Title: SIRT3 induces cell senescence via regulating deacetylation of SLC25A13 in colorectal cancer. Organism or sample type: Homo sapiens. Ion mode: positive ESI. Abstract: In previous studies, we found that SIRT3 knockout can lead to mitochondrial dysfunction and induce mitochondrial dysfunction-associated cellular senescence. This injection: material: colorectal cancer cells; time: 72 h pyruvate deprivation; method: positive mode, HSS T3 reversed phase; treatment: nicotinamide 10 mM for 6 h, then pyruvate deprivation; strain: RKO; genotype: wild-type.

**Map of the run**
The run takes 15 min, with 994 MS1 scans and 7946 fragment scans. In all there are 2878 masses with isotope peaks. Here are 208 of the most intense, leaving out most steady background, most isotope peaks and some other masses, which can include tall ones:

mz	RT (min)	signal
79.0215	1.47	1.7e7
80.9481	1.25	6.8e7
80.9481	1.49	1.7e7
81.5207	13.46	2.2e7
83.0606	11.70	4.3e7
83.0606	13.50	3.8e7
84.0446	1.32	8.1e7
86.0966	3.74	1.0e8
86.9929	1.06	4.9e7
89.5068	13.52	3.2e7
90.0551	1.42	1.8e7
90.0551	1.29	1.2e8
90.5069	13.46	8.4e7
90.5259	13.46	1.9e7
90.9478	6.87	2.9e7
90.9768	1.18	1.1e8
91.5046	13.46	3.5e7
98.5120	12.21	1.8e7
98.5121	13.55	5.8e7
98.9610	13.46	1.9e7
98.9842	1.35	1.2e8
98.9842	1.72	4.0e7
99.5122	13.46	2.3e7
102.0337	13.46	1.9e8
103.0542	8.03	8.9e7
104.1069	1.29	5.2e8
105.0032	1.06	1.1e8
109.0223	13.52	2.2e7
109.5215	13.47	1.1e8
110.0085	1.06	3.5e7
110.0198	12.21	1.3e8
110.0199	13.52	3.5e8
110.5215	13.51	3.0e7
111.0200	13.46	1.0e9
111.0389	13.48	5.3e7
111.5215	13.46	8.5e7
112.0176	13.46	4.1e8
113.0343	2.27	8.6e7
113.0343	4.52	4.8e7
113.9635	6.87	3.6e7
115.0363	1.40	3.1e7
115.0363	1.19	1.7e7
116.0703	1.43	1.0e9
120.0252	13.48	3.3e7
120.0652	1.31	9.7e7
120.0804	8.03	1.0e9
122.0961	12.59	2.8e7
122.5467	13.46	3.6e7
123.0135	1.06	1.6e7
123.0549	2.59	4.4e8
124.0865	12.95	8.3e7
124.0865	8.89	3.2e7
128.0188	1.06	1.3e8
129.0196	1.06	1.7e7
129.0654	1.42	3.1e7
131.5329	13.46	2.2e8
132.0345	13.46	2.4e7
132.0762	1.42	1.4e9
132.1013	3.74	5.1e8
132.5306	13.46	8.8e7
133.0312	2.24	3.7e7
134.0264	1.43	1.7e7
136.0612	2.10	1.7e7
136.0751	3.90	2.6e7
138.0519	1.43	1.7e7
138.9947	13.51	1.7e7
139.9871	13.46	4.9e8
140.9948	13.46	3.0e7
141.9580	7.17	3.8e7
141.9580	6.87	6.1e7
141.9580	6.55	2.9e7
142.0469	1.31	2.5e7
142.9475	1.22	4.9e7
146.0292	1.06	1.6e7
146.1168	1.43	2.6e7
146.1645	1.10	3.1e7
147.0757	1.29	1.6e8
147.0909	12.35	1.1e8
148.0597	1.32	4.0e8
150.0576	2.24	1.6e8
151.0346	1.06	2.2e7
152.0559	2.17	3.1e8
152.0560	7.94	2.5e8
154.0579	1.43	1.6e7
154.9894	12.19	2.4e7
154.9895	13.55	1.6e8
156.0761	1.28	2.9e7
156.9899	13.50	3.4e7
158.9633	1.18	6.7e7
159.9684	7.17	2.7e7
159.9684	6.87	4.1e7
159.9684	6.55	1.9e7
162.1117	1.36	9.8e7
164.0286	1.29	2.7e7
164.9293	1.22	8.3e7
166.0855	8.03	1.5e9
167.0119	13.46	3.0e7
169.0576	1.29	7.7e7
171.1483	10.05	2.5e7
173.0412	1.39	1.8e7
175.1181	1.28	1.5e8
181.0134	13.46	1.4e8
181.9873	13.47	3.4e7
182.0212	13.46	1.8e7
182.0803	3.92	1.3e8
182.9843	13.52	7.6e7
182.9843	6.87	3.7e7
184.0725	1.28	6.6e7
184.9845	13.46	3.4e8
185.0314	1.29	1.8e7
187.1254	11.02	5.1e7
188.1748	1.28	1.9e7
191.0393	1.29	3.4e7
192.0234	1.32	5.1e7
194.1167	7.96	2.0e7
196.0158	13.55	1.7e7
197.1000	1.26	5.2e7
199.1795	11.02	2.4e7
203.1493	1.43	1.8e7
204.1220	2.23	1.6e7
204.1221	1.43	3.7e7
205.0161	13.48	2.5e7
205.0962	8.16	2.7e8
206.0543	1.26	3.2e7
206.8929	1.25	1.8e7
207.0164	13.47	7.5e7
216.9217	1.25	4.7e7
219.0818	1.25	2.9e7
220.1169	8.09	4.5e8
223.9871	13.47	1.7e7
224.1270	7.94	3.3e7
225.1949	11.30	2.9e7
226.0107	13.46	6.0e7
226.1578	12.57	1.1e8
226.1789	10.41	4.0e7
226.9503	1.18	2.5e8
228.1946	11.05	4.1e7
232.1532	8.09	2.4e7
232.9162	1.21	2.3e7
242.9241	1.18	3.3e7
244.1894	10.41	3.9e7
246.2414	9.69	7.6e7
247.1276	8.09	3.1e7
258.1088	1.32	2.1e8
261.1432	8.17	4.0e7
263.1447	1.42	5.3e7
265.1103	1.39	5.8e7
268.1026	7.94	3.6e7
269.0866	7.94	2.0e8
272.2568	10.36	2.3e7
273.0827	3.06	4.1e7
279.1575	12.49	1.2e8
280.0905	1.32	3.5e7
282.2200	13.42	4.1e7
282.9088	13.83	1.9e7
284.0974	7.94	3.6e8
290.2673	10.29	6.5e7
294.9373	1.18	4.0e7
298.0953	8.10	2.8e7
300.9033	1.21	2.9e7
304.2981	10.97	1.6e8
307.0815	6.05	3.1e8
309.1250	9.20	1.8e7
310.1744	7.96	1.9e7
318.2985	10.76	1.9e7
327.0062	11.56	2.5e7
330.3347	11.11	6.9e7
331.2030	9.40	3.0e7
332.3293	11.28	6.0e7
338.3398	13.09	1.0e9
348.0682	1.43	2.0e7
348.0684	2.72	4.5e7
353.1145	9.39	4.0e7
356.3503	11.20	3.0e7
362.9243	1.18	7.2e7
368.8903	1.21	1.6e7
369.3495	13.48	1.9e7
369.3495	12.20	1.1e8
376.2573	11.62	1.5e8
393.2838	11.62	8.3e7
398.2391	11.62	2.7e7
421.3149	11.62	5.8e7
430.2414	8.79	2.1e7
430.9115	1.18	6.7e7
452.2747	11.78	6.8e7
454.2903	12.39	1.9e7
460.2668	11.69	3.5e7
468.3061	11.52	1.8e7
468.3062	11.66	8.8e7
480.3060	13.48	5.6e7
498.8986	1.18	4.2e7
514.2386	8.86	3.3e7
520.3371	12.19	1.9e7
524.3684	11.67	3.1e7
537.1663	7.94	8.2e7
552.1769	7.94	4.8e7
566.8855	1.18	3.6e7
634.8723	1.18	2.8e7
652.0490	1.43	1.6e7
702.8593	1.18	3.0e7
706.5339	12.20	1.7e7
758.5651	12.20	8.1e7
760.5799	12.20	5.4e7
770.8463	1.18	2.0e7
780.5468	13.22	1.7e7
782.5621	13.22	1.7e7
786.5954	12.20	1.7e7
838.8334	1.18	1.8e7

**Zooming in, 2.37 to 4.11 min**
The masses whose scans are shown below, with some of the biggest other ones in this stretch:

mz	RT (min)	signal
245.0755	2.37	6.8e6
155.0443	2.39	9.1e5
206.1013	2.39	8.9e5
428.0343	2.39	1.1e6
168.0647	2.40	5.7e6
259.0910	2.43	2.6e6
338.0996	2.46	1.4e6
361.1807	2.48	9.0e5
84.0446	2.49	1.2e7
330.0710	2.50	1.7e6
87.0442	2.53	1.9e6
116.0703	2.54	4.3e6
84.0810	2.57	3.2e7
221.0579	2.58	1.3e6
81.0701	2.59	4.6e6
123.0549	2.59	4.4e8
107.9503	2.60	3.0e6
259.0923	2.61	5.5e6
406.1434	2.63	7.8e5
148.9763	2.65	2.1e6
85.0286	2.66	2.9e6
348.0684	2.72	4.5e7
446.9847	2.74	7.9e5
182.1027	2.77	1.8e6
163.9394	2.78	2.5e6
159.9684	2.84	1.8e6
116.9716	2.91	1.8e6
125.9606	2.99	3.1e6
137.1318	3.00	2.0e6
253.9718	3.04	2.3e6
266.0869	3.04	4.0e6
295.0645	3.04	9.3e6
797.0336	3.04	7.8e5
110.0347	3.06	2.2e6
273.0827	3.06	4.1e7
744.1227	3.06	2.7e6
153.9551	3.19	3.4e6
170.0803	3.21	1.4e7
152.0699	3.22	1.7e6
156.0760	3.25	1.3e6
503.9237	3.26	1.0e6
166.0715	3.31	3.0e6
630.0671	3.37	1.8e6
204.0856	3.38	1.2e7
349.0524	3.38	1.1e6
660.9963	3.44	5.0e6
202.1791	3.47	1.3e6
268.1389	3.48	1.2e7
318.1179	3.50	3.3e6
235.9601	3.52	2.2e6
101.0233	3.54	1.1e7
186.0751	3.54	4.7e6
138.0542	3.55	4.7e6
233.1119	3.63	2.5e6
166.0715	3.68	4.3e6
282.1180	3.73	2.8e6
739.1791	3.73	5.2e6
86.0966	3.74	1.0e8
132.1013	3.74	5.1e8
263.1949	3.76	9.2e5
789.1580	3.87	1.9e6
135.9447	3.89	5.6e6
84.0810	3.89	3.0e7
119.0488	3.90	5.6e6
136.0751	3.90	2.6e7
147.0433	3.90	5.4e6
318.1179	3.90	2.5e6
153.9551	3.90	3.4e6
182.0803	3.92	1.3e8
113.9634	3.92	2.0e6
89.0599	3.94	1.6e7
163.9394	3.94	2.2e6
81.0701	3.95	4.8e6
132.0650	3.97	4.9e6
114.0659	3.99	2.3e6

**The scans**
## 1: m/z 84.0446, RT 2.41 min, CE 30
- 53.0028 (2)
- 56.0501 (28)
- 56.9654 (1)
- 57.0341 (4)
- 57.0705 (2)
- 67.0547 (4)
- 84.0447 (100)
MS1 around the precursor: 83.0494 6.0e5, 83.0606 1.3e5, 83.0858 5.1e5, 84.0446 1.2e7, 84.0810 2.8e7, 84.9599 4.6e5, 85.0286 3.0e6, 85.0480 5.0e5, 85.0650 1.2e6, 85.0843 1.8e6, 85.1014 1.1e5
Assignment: C4H6NO+; most likely C4H5NO as [M+H]+. No structure assigned. Confidence 0.75. The spectrum may be mixed.
Fragment ions: 84.0447 C4H6NO+ precursor; 57.0341 C3H5O+ loss of HCN; 56.0501 C3H6N+ loss of CO; 53.0028 C3HO+ loss of CH5N

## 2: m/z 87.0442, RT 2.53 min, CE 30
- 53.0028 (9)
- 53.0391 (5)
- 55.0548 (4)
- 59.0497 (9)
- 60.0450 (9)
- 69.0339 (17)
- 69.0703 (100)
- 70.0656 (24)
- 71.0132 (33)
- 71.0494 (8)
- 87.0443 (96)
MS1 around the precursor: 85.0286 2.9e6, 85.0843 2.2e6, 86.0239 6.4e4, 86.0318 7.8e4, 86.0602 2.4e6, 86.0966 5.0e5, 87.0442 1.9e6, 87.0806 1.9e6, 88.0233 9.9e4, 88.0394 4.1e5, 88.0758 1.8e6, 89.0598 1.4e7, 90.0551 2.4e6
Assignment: Fragments with one fitting formula: 71.0494 C4H7O+, 71.0132 C3H3O2+, 69.0339 C4H5O+. No formula scored well. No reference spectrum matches. The spectrum may be mixed.

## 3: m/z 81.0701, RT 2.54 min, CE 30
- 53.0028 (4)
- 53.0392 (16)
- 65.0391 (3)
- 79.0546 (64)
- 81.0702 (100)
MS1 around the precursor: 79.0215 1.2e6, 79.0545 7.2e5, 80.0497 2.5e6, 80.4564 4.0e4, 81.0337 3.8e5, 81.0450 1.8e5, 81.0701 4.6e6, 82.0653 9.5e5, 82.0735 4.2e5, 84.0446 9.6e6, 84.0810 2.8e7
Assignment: Mass differences fit C2H4 to 53.0392. Fragments with one fitting formula: 79.0546 C6H7+. No formula scored well. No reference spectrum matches.

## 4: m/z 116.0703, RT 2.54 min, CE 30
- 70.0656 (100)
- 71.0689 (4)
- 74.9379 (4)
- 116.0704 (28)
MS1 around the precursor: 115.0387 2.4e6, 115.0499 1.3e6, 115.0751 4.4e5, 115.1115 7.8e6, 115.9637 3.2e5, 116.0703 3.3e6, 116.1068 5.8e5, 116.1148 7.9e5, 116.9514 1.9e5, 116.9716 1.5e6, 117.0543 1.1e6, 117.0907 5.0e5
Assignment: [M+H]+ of C5H9NO2; best candidate, uncertain: Proline, O=C(O)C1CCCN1. Confidence 0.70.
Chance of each structure for C5H9NO2 [M+H]+: Proline, O=C(O)C1CCCN1 0.70; other 0.30
Fragment ions: 116.0704 C5H10NO2+ precursor; 70.0656 C4H8N+ loss of CH2O2

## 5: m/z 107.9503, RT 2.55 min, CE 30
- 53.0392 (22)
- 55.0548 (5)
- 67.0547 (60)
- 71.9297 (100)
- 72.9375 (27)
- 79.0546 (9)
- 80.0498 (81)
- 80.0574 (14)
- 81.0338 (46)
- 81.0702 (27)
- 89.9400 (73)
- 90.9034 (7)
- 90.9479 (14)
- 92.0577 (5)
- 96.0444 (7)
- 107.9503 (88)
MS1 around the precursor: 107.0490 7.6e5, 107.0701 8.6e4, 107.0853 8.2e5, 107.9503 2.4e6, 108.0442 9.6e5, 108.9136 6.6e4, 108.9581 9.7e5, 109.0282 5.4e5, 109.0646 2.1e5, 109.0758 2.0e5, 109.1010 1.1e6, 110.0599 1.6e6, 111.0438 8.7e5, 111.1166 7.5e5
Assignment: Mass differences fit H2O to 89.9400, 2 H2O to 71.9297. No formula scored well. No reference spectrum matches.

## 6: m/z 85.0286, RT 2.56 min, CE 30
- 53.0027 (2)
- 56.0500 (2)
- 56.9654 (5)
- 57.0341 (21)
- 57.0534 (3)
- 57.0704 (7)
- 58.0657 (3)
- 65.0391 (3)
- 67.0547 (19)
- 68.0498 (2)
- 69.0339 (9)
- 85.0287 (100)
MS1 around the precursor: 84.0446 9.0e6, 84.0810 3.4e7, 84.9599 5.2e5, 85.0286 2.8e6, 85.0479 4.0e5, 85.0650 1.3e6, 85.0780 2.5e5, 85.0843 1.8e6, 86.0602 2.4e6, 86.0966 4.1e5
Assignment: Mass differences fit CO to 57.0341. No formula scored well. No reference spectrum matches. The spectrum may be mixed.

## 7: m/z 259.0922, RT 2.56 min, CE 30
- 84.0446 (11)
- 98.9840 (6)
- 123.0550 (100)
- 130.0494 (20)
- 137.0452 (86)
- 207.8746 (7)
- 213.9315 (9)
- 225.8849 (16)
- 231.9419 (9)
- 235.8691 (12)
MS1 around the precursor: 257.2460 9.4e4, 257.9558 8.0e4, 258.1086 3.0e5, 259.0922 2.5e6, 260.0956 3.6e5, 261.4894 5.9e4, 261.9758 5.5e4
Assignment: Tentative composition C10H15N2O6+. This scan alone may not settle the call. Confidence 0.78.
Fragment ions: 130.0494 C5H8NO3+; 123.0550 C6H7N2O+; 84.0446 C4H6NO+

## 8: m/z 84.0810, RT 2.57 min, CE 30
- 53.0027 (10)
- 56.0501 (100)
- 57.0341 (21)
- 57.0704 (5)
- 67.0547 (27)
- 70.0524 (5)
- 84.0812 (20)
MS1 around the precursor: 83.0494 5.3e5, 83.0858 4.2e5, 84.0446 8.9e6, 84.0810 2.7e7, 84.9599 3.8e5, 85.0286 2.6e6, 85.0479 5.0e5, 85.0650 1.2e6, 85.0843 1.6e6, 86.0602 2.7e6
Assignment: C5H10N+; most likely C5H9N as [M+H]+. No structure assigned. Confidence 0.72.
Chance of each structure for C5H9N [M+H]+: Pentanenitrile, CCCCC#N 0.31; 2-methyl-3-methylideneazetidine, C=C1CNC1C 0.04; other 0.65
Fragment ions: 84.0812 C5H10N+ precursor; 67.0547 C5H7+ loss of NH3; 57.0704 C4H9+ loss of HCN; 56.0501 C3H6N+ loss of C2H4

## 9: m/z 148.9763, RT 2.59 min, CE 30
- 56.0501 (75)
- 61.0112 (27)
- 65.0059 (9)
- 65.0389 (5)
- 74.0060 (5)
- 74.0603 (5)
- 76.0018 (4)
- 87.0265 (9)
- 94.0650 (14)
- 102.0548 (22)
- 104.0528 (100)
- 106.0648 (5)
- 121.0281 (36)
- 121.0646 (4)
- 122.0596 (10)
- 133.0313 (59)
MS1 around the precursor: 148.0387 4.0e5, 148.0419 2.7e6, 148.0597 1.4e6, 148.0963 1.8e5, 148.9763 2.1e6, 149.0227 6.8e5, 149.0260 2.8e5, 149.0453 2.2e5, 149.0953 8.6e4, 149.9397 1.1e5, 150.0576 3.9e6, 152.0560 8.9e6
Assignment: No formula scored well. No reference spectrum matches.

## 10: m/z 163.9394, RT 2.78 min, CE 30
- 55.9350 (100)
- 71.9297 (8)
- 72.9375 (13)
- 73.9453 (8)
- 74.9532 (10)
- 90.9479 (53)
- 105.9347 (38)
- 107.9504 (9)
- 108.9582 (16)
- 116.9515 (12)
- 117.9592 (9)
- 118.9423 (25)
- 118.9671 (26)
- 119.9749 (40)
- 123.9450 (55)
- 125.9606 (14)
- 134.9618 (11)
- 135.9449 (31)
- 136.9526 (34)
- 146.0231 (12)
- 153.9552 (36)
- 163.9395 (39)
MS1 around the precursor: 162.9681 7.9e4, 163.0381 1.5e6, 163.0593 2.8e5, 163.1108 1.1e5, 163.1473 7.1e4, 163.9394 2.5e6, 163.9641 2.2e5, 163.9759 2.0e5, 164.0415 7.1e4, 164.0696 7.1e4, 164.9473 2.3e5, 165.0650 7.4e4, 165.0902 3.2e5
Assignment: Likely inorganic or metal-containing ion. Confidence 0.80.

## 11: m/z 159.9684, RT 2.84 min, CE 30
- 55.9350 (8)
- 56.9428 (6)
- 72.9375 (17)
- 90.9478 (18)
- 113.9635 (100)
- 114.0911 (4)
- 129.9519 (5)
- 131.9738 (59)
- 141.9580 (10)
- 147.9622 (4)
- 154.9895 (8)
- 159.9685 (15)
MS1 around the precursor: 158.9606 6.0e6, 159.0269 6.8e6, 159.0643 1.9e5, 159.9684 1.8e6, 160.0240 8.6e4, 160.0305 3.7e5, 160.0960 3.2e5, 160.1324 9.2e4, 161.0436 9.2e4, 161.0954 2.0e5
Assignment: Likely inorganic or metal-containing ion. Confidence 0.80.

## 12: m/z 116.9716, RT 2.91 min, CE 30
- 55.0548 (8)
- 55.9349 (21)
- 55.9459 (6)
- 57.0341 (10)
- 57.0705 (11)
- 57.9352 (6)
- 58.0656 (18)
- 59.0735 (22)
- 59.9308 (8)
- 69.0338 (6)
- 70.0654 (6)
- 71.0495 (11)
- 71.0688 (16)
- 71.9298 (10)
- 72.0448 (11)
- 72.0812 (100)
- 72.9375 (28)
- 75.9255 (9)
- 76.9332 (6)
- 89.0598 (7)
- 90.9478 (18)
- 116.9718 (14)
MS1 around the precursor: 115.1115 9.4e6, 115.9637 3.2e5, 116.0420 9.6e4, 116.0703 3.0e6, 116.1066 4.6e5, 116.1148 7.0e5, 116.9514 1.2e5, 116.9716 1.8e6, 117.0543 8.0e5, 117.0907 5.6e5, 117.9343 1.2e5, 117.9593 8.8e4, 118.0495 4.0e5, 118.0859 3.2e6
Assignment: No formula scored well. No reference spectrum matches.

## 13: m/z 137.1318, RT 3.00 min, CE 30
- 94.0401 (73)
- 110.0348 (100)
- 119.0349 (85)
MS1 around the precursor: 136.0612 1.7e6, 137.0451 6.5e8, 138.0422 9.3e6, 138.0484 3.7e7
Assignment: Tentative composition C10H17+. Possibly formed in the source. The spectrum may be mixed.

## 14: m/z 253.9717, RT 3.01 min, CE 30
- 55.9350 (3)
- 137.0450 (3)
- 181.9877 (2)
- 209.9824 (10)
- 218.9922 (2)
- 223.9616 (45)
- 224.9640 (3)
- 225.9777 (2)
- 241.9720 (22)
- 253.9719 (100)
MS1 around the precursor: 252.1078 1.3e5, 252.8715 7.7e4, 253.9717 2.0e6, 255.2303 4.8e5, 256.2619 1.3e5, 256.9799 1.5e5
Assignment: Mass differences fit CH2O to 223.9616, CO2 to 209.9824. Ranked ion formulas (unconfirmed): C6H6Cl2N3O4+, score 0.32; C4H6N3O6P2+, score 0.18. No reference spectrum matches.

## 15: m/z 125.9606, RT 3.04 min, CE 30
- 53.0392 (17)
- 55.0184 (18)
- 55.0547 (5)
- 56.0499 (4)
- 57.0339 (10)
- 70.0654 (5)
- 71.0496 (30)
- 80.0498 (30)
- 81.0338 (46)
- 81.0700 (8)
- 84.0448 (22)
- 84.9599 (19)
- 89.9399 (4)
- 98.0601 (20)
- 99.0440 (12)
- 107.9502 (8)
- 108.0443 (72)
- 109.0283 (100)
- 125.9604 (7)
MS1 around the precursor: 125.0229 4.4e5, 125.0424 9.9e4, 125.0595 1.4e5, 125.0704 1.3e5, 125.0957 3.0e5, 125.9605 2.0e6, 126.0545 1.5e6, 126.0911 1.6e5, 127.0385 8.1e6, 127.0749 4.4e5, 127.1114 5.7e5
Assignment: No formula scored well. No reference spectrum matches.

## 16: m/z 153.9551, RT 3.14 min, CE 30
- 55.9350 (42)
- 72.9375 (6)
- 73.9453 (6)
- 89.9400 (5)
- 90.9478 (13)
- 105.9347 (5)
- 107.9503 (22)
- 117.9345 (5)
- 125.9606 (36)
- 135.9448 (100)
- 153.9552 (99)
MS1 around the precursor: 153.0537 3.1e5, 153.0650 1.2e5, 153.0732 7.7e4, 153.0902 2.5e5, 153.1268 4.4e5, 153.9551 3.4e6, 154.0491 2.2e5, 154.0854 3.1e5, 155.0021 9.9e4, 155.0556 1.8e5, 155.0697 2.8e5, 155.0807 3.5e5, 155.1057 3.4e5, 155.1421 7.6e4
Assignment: Probably not a sample metabolite as such: iron adduct ion, FeC2H5NO2Na+. Confidence 0.97.

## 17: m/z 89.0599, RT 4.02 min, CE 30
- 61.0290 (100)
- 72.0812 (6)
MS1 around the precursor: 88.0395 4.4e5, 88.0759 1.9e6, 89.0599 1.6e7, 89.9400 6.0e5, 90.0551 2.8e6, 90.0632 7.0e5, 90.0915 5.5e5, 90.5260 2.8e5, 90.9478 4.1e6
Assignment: C4H9O2+; most likely C4H8O2 as [M+H]+. No structure assigned. Confidence 0.76.
Chance of each structure for C4H8O2 [M+H]+: Ethyl acetate, CCOC(C)=O 0.41; 2-methoxy-3-methyloxirane, COC1OC1C 0.05; 2-methyloxetan-2-ol, CC1(O)CCO1 0.04; other 0.50
Fragment ions: 61.0290 C2H5O2+ loss of C2H4

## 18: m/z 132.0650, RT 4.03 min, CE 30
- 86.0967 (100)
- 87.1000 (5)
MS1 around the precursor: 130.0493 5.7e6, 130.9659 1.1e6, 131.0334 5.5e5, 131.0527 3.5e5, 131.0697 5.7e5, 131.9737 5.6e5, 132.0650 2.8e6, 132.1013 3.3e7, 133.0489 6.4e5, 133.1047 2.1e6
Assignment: Tentative composition C5H10NO3+. Much of the strong signal is not assigned to this ion. The spectrum may be mixed.

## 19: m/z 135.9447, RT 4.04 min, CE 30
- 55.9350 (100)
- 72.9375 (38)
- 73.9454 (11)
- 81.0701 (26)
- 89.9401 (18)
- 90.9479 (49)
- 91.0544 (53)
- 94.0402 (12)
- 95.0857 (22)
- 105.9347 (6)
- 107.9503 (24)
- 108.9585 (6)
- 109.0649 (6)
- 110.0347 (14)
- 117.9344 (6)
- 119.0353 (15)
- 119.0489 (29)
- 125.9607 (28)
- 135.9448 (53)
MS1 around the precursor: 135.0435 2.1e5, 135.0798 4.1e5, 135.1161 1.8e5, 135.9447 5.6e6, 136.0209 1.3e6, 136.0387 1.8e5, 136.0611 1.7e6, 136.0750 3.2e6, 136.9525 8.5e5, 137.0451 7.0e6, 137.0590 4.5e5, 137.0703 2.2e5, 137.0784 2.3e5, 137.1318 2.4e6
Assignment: Likely inorganic or metal-containing ion. Confidence 0.80. The spectrum may be mixed.

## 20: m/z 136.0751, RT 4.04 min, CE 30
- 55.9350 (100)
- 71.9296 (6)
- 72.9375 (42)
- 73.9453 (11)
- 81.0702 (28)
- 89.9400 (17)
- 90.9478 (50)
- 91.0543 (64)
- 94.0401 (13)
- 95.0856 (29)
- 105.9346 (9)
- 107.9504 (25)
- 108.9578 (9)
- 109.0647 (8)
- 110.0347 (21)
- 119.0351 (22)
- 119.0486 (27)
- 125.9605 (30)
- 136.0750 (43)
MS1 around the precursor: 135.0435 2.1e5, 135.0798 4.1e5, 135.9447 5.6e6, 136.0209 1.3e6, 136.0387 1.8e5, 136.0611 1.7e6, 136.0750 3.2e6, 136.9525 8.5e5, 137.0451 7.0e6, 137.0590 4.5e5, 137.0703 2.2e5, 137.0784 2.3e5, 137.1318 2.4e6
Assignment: Composition C8H10NO+; not identified further. Possibly formed in the source. The spectrum may be mixed.

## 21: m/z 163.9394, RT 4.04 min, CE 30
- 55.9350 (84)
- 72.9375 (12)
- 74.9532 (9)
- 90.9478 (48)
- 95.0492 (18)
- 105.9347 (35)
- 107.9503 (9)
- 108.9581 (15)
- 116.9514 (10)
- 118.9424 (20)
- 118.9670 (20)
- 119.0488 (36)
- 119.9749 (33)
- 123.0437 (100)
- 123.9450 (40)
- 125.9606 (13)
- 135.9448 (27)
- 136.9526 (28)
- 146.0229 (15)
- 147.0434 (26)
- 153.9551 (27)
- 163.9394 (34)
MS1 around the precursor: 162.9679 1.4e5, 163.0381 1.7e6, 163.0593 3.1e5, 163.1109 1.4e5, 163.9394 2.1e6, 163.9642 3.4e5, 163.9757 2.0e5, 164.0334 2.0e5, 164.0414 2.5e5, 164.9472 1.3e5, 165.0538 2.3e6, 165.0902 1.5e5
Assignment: Likely inorganic or metal-containing ion. This scan alone may not settle the call. Confidence 0.78.

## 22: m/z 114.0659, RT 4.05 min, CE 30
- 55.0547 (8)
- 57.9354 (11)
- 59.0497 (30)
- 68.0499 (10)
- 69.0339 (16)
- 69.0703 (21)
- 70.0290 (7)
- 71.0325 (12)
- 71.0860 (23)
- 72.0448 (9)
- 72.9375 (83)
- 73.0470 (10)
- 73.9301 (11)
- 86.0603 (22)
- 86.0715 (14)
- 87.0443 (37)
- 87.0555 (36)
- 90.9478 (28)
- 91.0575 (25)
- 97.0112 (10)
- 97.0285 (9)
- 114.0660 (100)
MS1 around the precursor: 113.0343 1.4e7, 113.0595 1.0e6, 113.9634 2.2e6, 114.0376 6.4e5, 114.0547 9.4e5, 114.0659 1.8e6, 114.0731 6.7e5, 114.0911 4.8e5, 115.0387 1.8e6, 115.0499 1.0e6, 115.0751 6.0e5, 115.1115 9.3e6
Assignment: Tentative composition C4H8N3O+. This scan alone may not settle the call. The spectrum may be mixed.

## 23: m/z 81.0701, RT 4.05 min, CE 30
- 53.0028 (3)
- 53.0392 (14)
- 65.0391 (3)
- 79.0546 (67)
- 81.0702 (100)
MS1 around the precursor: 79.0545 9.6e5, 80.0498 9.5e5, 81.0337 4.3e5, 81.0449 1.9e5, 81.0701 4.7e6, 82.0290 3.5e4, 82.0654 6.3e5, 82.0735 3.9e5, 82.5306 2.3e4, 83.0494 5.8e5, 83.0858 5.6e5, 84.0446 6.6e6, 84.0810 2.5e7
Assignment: Mass differences fit C2H4 to 53.0392. Fragments with one fitting formula: 79.0546 C6H7+. No formula scored well. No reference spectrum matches.

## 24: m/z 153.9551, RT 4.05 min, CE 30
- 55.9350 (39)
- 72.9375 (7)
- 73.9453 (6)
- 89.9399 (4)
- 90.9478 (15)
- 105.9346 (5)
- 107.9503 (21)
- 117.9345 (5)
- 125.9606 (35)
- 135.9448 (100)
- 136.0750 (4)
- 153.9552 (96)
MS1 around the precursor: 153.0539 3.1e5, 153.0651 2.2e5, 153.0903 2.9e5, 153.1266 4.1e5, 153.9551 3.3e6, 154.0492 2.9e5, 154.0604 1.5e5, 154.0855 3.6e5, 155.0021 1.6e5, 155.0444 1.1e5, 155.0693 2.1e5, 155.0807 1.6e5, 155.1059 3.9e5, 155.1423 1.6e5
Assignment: Probably not a sample metabolite as such: iron adduct ion, FeC2H5NO2Na+. Confidence 0.97.

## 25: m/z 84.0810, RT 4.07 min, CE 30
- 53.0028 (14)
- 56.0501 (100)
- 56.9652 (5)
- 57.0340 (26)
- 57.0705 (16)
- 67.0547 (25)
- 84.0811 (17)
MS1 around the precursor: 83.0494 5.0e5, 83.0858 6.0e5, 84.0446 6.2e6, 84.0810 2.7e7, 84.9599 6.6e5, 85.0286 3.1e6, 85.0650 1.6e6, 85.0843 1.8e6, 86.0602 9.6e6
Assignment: C5H10N+; most likely C5H9N as [M+H]+. No structure assigned. Confidence 0.72.
Chance of each structure for C5H9N [M+H]+: Pentanenitrile, CCCCC#N 0.31; 2-methyl-3-methylideneazetidine, C=C1CNC1C 0.04; other 0.65
Fragment ions: 84.0811 C5H10N+ precursor; 67.0547 C5H7+ loss of NH3; 57.0705 C4H9+ loss of HCN; 56.0501 C3H6N+ loss of C2H4

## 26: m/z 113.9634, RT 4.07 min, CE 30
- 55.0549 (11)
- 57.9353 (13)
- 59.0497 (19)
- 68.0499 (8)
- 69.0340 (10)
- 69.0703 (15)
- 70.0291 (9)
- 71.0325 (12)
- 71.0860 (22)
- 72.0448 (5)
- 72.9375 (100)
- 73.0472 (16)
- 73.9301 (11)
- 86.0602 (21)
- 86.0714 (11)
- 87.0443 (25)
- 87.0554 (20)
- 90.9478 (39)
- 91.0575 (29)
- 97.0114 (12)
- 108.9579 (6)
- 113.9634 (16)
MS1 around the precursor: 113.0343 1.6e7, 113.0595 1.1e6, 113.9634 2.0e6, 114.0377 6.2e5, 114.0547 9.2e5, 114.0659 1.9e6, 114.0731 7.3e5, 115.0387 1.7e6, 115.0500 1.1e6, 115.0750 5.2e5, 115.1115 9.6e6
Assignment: No formula scored well. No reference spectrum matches. The spectrum may be mixed.

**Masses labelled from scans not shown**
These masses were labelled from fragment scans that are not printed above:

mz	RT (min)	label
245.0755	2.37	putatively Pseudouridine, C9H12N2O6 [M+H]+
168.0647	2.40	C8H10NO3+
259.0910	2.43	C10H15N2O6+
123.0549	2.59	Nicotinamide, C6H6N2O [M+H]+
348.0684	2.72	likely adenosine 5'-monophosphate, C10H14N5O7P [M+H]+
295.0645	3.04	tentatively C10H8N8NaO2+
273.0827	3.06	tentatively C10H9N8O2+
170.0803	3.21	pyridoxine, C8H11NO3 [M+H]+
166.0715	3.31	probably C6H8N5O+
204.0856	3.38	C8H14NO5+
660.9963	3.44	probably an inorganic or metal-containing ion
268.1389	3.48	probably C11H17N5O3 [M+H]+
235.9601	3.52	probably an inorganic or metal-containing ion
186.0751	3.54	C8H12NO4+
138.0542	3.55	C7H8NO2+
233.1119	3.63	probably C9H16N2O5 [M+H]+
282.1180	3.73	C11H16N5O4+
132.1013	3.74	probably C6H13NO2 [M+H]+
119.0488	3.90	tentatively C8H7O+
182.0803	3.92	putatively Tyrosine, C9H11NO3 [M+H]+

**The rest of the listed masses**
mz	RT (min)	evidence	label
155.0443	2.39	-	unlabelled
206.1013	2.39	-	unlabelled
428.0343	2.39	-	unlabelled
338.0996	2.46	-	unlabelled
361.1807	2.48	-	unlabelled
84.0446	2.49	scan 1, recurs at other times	probably C4H5NO [M+H]+ (the spectrum may be mixed) (perhaps background, or a peak's tail)
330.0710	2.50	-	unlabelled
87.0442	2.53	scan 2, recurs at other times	unlabelled (perhaps background, or a peak's tail)
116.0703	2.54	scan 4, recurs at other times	tentatively Proline, C5H9NO2 [M+H]+ (perhaps background, or a peak's tail)
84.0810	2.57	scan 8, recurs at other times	probably C5H9N [M+H]+ (perhaps background, or a peak's tail)
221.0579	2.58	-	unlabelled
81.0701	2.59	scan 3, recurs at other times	unlabelled (perhaps background, or a peak's tail)
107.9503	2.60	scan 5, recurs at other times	unlabelled (perhaps background, or a peak's tail)
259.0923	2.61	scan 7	tentatively C10H15N2O6+
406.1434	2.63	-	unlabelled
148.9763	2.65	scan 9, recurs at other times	unlabelled (perhaps background, or a peak's tail)
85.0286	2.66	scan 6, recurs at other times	unlabelled (perhaps background, or a peak's tail)
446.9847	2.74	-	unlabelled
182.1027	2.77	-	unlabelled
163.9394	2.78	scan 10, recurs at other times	probably an inorganic or metal-containing ion (perhaps background, or a peak's tail)
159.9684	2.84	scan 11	probably an inorganic or metal-containing ion
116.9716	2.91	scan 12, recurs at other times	unlabelled (perhaps background, or a peak's tail)
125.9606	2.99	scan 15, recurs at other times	unlabelled (perhaps background, or a peak's tail)
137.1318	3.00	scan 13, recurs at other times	tentatively C10H17+ (the spectrum may be mixed) (perhaps background, or a peak's tail)
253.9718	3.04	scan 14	unlabelled
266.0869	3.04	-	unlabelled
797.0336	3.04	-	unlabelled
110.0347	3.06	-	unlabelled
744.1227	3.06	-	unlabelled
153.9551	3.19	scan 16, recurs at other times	probably an iron adduct ion (perhaps background, or a peak's tail)
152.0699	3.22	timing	probably [M+H-H2O]+ of the molecule that gives 170.0803 (pyridoxine)
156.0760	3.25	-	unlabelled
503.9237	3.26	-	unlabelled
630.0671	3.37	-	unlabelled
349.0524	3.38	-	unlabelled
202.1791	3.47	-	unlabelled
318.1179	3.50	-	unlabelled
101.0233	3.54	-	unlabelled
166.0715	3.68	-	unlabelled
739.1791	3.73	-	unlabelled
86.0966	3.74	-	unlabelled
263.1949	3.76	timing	probably [2M+H]+ of the molecule that gives 132.1013 (C6H13NO2)
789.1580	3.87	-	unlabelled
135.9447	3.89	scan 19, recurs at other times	probably an inorganic or metal-containing ion (perhaps background, or a peak's tail)
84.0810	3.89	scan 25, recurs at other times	probably C5H9N [M+H]+ (perhaps background, or a peak's tail)
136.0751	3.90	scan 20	probably C8H10NO+ (the spectrum may be mixed)
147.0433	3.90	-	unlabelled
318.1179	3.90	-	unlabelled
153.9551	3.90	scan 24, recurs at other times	probably an iron adduct ion (perhaps background, or a peak's tail)
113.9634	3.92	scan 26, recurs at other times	unlabelled (perhaps background, or a peak's tail)
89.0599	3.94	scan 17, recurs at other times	probably C4H8O2 [M+H]+ (perhaps background, or a peak's tail)
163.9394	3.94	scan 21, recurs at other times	probably an inorganic or metal-containing ion (perhaps background, or a peak's tail)
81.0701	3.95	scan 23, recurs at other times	unlabelled (perhaps background, or a peak's tail)
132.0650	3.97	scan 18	tentatively C5H10NO3+ (the spectrum may be mixed)
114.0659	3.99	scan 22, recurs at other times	tentatively C4H8N3O+ (the spectrum may be mixed) (perhaps background, or a peak's tail)

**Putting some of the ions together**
- At 3.21 min, 2 masses probably come from one molecule, pyridoxine (C8H11NO3): 170.0803 [M+H]+ and 152.0699 [M+H-H2O]+.
- At 3.74 min, 2 masses probably come from one molecule, C6H13NO2: 132.1013 [M+H]+ and 263.1949 [2M+H]+.